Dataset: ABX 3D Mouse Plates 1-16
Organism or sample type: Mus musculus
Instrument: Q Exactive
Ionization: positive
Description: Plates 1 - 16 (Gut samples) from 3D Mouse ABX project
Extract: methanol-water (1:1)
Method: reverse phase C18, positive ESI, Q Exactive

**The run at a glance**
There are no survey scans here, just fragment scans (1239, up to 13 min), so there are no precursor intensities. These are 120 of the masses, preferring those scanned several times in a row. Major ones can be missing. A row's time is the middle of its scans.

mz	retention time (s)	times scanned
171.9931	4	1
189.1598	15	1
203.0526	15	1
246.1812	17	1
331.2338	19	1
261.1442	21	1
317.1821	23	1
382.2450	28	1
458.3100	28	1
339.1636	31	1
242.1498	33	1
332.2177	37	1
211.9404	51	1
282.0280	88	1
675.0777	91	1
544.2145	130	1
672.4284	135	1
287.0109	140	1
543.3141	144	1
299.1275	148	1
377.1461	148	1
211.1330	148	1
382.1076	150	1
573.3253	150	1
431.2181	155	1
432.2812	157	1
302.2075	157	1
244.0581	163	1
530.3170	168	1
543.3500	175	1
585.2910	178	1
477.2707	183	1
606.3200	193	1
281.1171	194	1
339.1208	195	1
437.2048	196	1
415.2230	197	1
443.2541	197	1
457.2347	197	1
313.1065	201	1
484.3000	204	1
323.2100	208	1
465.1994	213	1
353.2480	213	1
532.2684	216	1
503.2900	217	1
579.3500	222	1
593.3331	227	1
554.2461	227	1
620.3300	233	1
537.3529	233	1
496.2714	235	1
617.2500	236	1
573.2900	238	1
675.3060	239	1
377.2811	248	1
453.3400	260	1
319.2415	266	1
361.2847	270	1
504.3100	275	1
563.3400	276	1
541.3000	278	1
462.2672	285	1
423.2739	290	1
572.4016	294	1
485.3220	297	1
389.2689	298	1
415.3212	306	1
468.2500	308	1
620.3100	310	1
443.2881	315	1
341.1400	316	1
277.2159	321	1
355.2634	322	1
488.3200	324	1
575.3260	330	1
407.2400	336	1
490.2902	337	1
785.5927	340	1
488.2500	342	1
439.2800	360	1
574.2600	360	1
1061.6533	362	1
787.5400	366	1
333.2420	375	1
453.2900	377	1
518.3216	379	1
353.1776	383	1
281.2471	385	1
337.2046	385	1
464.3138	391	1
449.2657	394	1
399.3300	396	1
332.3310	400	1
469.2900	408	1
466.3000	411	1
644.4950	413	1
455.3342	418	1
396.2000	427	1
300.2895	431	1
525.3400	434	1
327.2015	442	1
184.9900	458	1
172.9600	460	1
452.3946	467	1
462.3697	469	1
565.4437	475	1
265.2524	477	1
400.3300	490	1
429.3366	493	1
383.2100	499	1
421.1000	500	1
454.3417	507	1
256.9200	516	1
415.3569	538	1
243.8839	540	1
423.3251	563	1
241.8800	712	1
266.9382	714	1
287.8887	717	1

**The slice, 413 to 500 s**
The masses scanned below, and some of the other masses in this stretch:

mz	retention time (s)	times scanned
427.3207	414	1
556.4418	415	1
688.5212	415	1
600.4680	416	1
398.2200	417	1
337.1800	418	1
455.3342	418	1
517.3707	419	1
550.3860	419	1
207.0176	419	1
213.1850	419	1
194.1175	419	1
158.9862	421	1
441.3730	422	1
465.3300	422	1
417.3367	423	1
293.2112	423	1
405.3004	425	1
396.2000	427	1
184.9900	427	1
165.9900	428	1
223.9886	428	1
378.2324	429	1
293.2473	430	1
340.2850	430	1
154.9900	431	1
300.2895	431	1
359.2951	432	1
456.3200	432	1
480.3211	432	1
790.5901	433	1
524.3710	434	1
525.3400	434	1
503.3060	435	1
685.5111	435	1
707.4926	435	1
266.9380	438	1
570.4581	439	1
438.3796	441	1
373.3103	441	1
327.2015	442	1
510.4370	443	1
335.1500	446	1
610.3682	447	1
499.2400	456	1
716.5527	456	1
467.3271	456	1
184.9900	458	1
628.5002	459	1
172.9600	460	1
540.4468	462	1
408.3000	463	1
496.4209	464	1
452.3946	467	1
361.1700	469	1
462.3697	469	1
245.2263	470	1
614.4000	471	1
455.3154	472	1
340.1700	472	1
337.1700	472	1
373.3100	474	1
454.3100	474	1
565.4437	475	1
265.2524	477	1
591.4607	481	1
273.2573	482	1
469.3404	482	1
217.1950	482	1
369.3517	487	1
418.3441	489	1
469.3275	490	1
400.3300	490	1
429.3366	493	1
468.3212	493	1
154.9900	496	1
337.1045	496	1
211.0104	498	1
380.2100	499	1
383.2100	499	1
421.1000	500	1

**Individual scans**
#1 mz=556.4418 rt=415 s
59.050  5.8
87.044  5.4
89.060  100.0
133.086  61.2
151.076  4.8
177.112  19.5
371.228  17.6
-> Likely Octaethylene glycol monododecyl ether, CCCCCCCCCCCCOCCOCCOCCOCCOCCOCCOCCOCCO or a close isomer (C28H58O9, [M+NH4]+). (p = 0.74). Likely class: Organooxygen compounds.
Peak formulas, by exact mass:
  59.050 C3H7O+
  87.044 C4H7O2+
  89.060 C4H9O2+
  133.086 C6H13O3+
  151.076 C9H11O2+
  177.112 C8H17O4+
  371.228 C16H35O9+

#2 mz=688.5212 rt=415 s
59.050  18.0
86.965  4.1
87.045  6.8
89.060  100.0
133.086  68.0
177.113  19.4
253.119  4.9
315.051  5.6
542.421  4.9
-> C34H74NO12+; most likely C34H70O12 as [M+NH4]+. No structure assigned. (p = 0.86). Likely class: Organooxygen compounds.
Possible structures for C34H70O12 [M+NH4]+ (probability):
  CCCCCCCCCCCCOCCOCCOCCOCCOCCOCCOCCOCCOCCOCCOCCO: 36%
  CCCCCCCCCCC(C)OCCOCCOCCOCCOCCOCCOCCOCCOCCOCCOCCO (in silico): 4%
  something else: 60%
Peak formulas, by exact mass:
  59.050 C3H7O+
  87.045 C4H7O2+
  89.060 C4H9O2+
  133.086 C6H13O3+
  177.113 C8H17O4+

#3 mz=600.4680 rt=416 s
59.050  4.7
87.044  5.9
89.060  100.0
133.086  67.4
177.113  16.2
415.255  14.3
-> Likely Polidocanol, CCCCCCCCCCCCOCCOCCOCCOCCOCCOCCOCCOCCOCCO or a close isomer (C30H62O10, [M+NH4]+). (p = 0.85). Likely class: Organooxygen compounds.
Peak formulas, by exact mass:
  59.050 C3H7O+
  87.044 C4H7O2+
  89.060 C4H9O2+
  133.086 C6H13O3+
  177.113 C8H17O4+
  415.255 C18H39O10+

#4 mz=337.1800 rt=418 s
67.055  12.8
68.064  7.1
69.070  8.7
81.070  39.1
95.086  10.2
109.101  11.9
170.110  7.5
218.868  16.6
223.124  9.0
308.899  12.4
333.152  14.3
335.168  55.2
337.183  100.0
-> Low-mass fragments fit 109.101 C8H13+, 95.086 C7H11+, 81.070 C6H9+, 69.070 C5H9+, 67.055 C5H7+. No formula scored well. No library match.

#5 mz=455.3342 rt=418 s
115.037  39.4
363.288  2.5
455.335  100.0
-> C24H48NaO6+; most likely C24H48O6 as [M+Na]+. No structure assigned. (p = 1.00).
Peak formulas, by exact mass:
  115.037 C3H8NaO3+
  455.335 precursor

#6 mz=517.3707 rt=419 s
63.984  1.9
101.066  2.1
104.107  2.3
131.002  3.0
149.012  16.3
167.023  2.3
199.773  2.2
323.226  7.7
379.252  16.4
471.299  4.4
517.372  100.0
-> Ion formula C26H54NaO8+; adduct and structure open. Another ion of the same compound would help confirm this.

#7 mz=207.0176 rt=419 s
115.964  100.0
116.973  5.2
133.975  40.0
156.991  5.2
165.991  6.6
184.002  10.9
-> Likely inorganic or metal-containing ion. This scan alone may not settle the call. (p = 0.78)

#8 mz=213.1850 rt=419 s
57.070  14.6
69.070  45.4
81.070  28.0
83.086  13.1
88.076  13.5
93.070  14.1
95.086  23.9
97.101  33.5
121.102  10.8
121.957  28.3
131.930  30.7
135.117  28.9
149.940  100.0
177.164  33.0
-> Ion formula C13H25O2+; adduct and structure open. (p = 1.00).
Peak formulas, by exact mass:
  57.070 C4H9+
  69.070 C5H9+
  81.070 C6H9+
  83.086 C6H11+
  93.070 C7H9+
  95.086 C7H11+
  97.101 C7H13+
  135.117 C10H15+
  177.164 C13H21+

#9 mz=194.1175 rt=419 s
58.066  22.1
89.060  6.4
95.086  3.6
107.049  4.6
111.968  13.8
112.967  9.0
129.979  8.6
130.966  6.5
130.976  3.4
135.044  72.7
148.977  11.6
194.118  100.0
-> C11H16NO2+; most likely C11H16NO2 as [M]+. No structure assigned. (p = 0.73).
Possible structures for C11H16NO2 [M]+ (probability):
  (4-carboxyphenyl)methyl-trimethylazanium, C[N+](C)(C)Cc1ccc(C(=O)O)cc1: 50%
  something else: 50%
Peak formulas, by exact mass:
  58.066 C3H8N+
  95.086 C7H11+
  107.049 C7H7O+
  135.044 C8H7O2+
  194.118 precursor

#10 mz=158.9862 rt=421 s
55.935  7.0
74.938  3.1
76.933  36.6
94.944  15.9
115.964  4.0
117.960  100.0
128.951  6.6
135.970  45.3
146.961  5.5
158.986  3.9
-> Likely inorganic or metal-containing ion. (p = 0.80)

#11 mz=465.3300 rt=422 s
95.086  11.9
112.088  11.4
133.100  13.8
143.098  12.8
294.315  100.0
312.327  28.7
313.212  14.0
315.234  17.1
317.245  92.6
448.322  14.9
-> Low-mass fragments fit 95.086 C7H11+. Candidate ion formulas, none certain: C26H45N2O5+, score 0.11. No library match.

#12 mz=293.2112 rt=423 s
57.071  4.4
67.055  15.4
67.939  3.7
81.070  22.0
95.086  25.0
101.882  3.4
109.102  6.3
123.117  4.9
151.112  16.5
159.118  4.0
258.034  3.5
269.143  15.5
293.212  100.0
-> Best ion formula, uncertain: C18H29O3+. (p = 0.75).
Peak formulas, by exact mass:
  57.071 C4H9+
  67.055 C5H7+
  81.070 C6H9+
  95.086 C7H11+
  109.102 C8H13+
  123.117 C9H15+
  151.112 C10H15O+
  159.118 C12H15+
  293.212 precursor

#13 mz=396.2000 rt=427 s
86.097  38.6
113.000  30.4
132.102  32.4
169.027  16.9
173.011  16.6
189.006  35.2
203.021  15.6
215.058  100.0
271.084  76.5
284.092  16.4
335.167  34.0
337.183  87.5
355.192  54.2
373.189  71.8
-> Low-mass fragments fit 132.102 C6H14NO2+, 86.097 C5H12N+. No formula scored well. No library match.

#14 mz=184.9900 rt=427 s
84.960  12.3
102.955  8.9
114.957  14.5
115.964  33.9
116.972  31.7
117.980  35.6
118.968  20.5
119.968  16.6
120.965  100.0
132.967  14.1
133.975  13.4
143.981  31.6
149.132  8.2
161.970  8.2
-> Likely inorganic or metal-containing ion. (p = 0.80)

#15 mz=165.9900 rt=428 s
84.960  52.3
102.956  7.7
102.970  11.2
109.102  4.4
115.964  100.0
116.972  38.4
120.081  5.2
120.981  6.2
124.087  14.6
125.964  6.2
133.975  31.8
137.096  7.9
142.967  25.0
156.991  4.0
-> Likely inorganic or metal-containing ion. (p = 0.80)

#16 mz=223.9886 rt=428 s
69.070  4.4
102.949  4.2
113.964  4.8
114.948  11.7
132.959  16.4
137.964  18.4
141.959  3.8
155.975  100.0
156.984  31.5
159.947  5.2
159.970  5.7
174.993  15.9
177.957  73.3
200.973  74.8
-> Likely inorganic or metal-containing ion. (p = 0.80)

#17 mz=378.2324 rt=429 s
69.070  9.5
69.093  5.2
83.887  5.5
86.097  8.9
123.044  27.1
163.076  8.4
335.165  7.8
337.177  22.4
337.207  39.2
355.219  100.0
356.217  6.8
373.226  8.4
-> Low-mass fragments fit 123.044 C7H7O2+, 86.097 C5H12N+, 69.070 C5H9+. No formula scored well. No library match.

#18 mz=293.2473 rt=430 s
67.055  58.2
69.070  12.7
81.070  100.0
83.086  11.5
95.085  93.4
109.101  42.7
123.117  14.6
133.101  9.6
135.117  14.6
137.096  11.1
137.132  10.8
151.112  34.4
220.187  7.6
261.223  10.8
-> A weak lead: FA 18:3 methyl ester, C19H32O2, [M+H]+. (p = 0.53).
Peak formulas, by exact mass:
  67.055 C5H7+
  69.070 C5H9+
  81.070 C6H9+
  83.086 C6H11+
  95.085 C7H11+
  109.101 C8H13+
  123.117 C9H15+
  133.101 C10H13+
  135.117 C10H15+
  137.096 C9H13O+
  137.132 C10H17+
  151.112 C10H15O+

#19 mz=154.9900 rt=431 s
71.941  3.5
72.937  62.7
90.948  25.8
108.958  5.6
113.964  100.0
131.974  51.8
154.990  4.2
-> Likely inorganic or metal-containing ion. (p = 0.80)

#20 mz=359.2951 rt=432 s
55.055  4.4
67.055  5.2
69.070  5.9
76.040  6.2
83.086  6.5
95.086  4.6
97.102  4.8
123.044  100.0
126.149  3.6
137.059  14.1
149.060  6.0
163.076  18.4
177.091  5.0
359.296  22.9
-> Best ion formula, uncertain: C24H39O2+. This scan alone may not settle the call. (p = 0.73).
Peak formulas, by exact mass:
  55.055 C4H7+
  67.055 C5H7+
  69.070 C5H9+
  83.086 C6H11+
  95.086 C7H11+
  97.102 C7H13+
  123.044 C7H7O2+
  137.059 C8H9O2+
  149.060 C9H9O2+
  163.076 C10H11O2+
  177.091 C11H13O2+
  359.296 precursor

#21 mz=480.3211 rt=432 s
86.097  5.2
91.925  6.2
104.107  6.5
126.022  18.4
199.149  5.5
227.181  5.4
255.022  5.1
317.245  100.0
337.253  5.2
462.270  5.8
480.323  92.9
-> Low-mass fragments fit 104.107 C5H14NO+, 86.097 C5H12N+. No formula scored well. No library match.

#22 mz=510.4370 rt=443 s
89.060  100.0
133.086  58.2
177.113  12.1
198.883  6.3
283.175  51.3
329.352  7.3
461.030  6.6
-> C27H60NO7+; most likely C27H56O7 as [M+NH4]+. No structure assigned. (p = 0.94). Likely class: Organooxygen compounds.
Possible structures for C27H56O7 [M+NH4]+ (probability):
  CCCCCCCCCCCCCCCOCCOCCOCCOCCOCCOCCO: 50%
  something else: 50%
Peak formulas, by exact mass:
  283.175 C12H27O7+

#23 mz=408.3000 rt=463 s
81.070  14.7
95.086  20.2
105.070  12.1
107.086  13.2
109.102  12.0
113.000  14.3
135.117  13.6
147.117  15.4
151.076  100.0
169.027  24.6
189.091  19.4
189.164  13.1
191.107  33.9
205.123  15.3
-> Low-mass fragments fit 147.117 C11H15+, 135.117 C10H15+, 109.102 C8H13+, 107.086 C8H11+, 105.070 C8H9+, 95.086 C7H11+, 81.070 C6H9+. No formula scored well. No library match.

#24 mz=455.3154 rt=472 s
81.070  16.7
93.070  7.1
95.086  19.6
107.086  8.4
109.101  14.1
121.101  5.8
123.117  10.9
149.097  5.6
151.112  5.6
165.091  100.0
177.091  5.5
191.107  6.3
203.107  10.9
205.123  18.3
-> [M+H]+ of C29H42O4; a weak lead is 13'-carboxy-alpha-tocotrienol, CC(=CCCC(C)=CCCC1(C)CCc2c(C)c(O)c(C)c(C)c2O1)CCC=C(C)C(=O)O or something close to it. (p = 0.52). Likely class: Prenol lipids.
Possible structures for C29H42O4 [M+H]+ (probability):
  13'-carboxy-alpha-tocotrienol, CC(=CCCC(C)=CCCC1(C)CCc2c(C)c(O)c(C)c(C)c2O1)CCC=C(C)C(=O)O: 36%
  CC(=CCCC1(C)CCc2cc(O)c(C)c(C)c2O1)CCC=C(C)CC(C)C=C(C)C(=O)O: 7%
  something else: 57%
Peak formulas, by exact mass:
  81.070 C6H9+
  93.070 C7H9+
  95.086 C7H11+
  107.086 C8H11+
  109.101 C8H13+
  121.101 C9H13+
  123.117 C9H15+
  149.097 C10H13O+
  151.112 C10H15O+
  165.091 C10H13O2+
  177.091 C11H13O2+
  191.107 C12H15O2+
  203.107 C13H15O2+
  205.123 C13H17O2+

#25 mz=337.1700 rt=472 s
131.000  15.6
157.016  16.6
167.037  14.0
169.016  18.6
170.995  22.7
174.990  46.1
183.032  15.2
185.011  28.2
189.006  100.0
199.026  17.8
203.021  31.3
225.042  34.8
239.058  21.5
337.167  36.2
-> Probably not a sample metabolite as such: nickel adduct ion, NiC15H35O2S+. (p = 0.66)

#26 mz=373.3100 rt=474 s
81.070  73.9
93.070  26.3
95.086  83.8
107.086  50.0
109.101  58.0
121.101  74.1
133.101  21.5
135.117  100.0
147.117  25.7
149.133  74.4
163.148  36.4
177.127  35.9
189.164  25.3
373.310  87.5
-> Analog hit: Lithocholic acid | CC(CCC(=O)O)C1CCC2C3CCC4CC(O)CCC4(C)C3CCC12C | [M+H-H2O]+ | delta +14.0157 | +CH2. Ion formula C25H41O2+. Probably one more CH2 (methylated form or homolog); the site is not known.
Peak formulas, by exact mass:
  81.070 C6H9+
  93.070 C7H9+
  95.086 C7H11+
  107.086 C8H11+
  109.101 C8H13+
  121.101 C9H13+
  133.101 C10H13+
  135.117 C10H15+
  147.117 C11H15+
  149.133 C11H17+
  163.148 C12H19+
  177.127 C12H17O+
  189.164 C14H21+
  373.310 precursor

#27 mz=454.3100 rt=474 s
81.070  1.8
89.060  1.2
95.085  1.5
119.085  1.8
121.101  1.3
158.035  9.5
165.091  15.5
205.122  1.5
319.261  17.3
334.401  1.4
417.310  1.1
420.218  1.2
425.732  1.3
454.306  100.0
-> Candidate ion formulas, none certain: C24H44N3O3S+, score 0.52. The first would be C24H43N3O3S as [M+H]+. If C24H44N3O3S+: assigned product ions: 205.122 C13H17O2+, 165.091 C10H13O2+, 121.101 C9H13+, 119.085 C9H11+, 95.085 C7H11+, 81.070 C6H9+. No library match.

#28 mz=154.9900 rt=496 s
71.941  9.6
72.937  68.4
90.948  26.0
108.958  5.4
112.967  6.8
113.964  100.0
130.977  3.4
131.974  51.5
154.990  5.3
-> Likely inorganic or metal-containing ion. (p = 0.80)

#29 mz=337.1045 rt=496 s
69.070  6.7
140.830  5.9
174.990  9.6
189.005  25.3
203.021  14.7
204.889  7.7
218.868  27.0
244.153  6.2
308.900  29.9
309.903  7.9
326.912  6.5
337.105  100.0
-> Best ion formula, uncertain: C18H18NaO5+. This scan alone may not settle the call.

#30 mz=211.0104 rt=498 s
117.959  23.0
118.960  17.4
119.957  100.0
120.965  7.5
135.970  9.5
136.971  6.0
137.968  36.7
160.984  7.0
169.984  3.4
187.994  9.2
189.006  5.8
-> Likely inorganic or metal-containing ion. (p = 0.80)

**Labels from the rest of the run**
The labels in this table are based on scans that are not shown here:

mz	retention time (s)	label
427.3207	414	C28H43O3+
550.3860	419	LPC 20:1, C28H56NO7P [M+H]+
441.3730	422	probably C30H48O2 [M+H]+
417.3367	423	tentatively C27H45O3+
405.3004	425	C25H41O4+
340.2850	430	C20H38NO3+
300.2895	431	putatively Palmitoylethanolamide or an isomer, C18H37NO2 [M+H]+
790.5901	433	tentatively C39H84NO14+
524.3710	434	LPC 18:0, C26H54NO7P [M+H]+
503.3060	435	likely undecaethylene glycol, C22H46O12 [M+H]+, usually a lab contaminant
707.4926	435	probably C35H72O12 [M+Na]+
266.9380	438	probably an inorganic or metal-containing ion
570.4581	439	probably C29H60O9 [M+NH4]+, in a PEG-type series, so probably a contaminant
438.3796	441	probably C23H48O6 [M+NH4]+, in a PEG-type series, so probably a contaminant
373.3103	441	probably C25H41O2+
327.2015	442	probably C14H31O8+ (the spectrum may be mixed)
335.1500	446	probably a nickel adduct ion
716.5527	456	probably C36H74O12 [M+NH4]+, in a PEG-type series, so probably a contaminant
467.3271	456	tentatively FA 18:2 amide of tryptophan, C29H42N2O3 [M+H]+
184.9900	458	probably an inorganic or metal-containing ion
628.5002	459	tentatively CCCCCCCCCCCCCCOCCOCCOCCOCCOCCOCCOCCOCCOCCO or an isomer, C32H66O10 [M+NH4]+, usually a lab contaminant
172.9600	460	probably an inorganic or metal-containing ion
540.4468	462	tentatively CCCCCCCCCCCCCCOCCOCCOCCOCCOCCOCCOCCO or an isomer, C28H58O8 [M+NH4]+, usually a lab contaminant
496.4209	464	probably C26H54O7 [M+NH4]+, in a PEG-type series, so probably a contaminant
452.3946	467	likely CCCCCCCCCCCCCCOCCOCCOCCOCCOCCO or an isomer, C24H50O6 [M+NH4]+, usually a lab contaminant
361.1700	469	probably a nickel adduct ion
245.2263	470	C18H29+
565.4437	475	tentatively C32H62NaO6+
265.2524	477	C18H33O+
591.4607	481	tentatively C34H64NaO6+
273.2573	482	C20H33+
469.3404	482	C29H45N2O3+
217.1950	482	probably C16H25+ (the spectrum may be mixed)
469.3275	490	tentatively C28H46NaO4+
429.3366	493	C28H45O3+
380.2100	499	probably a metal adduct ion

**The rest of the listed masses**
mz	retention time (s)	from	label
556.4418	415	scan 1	likely Octaethylene glycol monododecyl ether or an isomer, C28H58O9 [M+NH4]+, usually a lab contaminant
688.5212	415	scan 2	probably C34H70O12 [M+NH4]+, in a PEG-type series, so probably a contaminant
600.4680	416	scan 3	likely Polidocanol or an isomer, C30H62O10 [M+NH4]+, usually a lab contaminant
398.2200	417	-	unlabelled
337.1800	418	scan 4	unlabelled
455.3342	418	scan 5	probably C24H48O6 [M+Na]+
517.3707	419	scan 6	probably C26H54NaO8+
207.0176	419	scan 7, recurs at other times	probably an inorganic or metal-containing ion (perhaps background, or a peak's tail)
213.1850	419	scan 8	C13H25O2+
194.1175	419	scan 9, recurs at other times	probably C11H16NO2 [M]+ (perhaps background, or a peak's tail)
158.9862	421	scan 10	probably an inorganic or metal-containing ion
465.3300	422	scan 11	unlabelled
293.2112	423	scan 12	tentatively C18H29O3+
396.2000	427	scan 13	unlabelled
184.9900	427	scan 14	probably an inorganic or metal-containing ion
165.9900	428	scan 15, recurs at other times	probably an inorganic or metal-containing ion (perhaps background, or a peak's tail)
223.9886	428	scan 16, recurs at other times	probably an inorganic or metal-containing ion (perhaps background, or a peak's tail)
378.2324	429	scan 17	unlabelled
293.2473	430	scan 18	tentatively FA 18:3 methyl ester, C19H32O2 [M+H]+
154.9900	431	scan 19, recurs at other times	probably an inorganic or metal-containing ion (perhaps background, or a peak's tail)
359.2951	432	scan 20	tentatively C24H39O2+
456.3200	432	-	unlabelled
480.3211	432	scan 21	unlabelled
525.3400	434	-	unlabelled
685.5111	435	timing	probably [M+H]+ of the molecule that gives 707.4926 (C35H72O12)
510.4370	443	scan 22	probably C27H56O7 [M+NH4]+
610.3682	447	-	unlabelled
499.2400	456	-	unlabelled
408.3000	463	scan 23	unlabelled
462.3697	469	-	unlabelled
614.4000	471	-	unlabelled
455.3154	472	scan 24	tentatively 13'-carboxy-alpha-tocotrienol or an isomer, C29H42O4 [M+H]+
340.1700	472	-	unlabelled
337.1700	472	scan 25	probably a nickel adduct ion
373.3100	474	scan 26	C25H41O2+
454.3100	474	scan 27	unlabelled
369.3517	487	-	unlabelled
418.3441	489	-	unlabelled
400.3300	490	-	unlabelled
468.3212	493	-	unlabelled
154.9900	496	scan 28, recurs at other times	probably an inorganic or metal-containing ion (perhaps background, or a peak's tail)
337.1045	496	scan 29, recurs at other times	tentatively C18H18NaO5+ (perhaps background, or a peak's tail)
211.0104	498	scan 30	probably an inorganic or metal-containing ion
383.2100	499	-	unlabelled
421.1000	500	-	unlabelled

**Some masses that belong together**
- At 435 s, 2 masses probably come from one molecule, C35H72O12: 707.4926 [M+Na]+ and 685.5111 [M+H]+.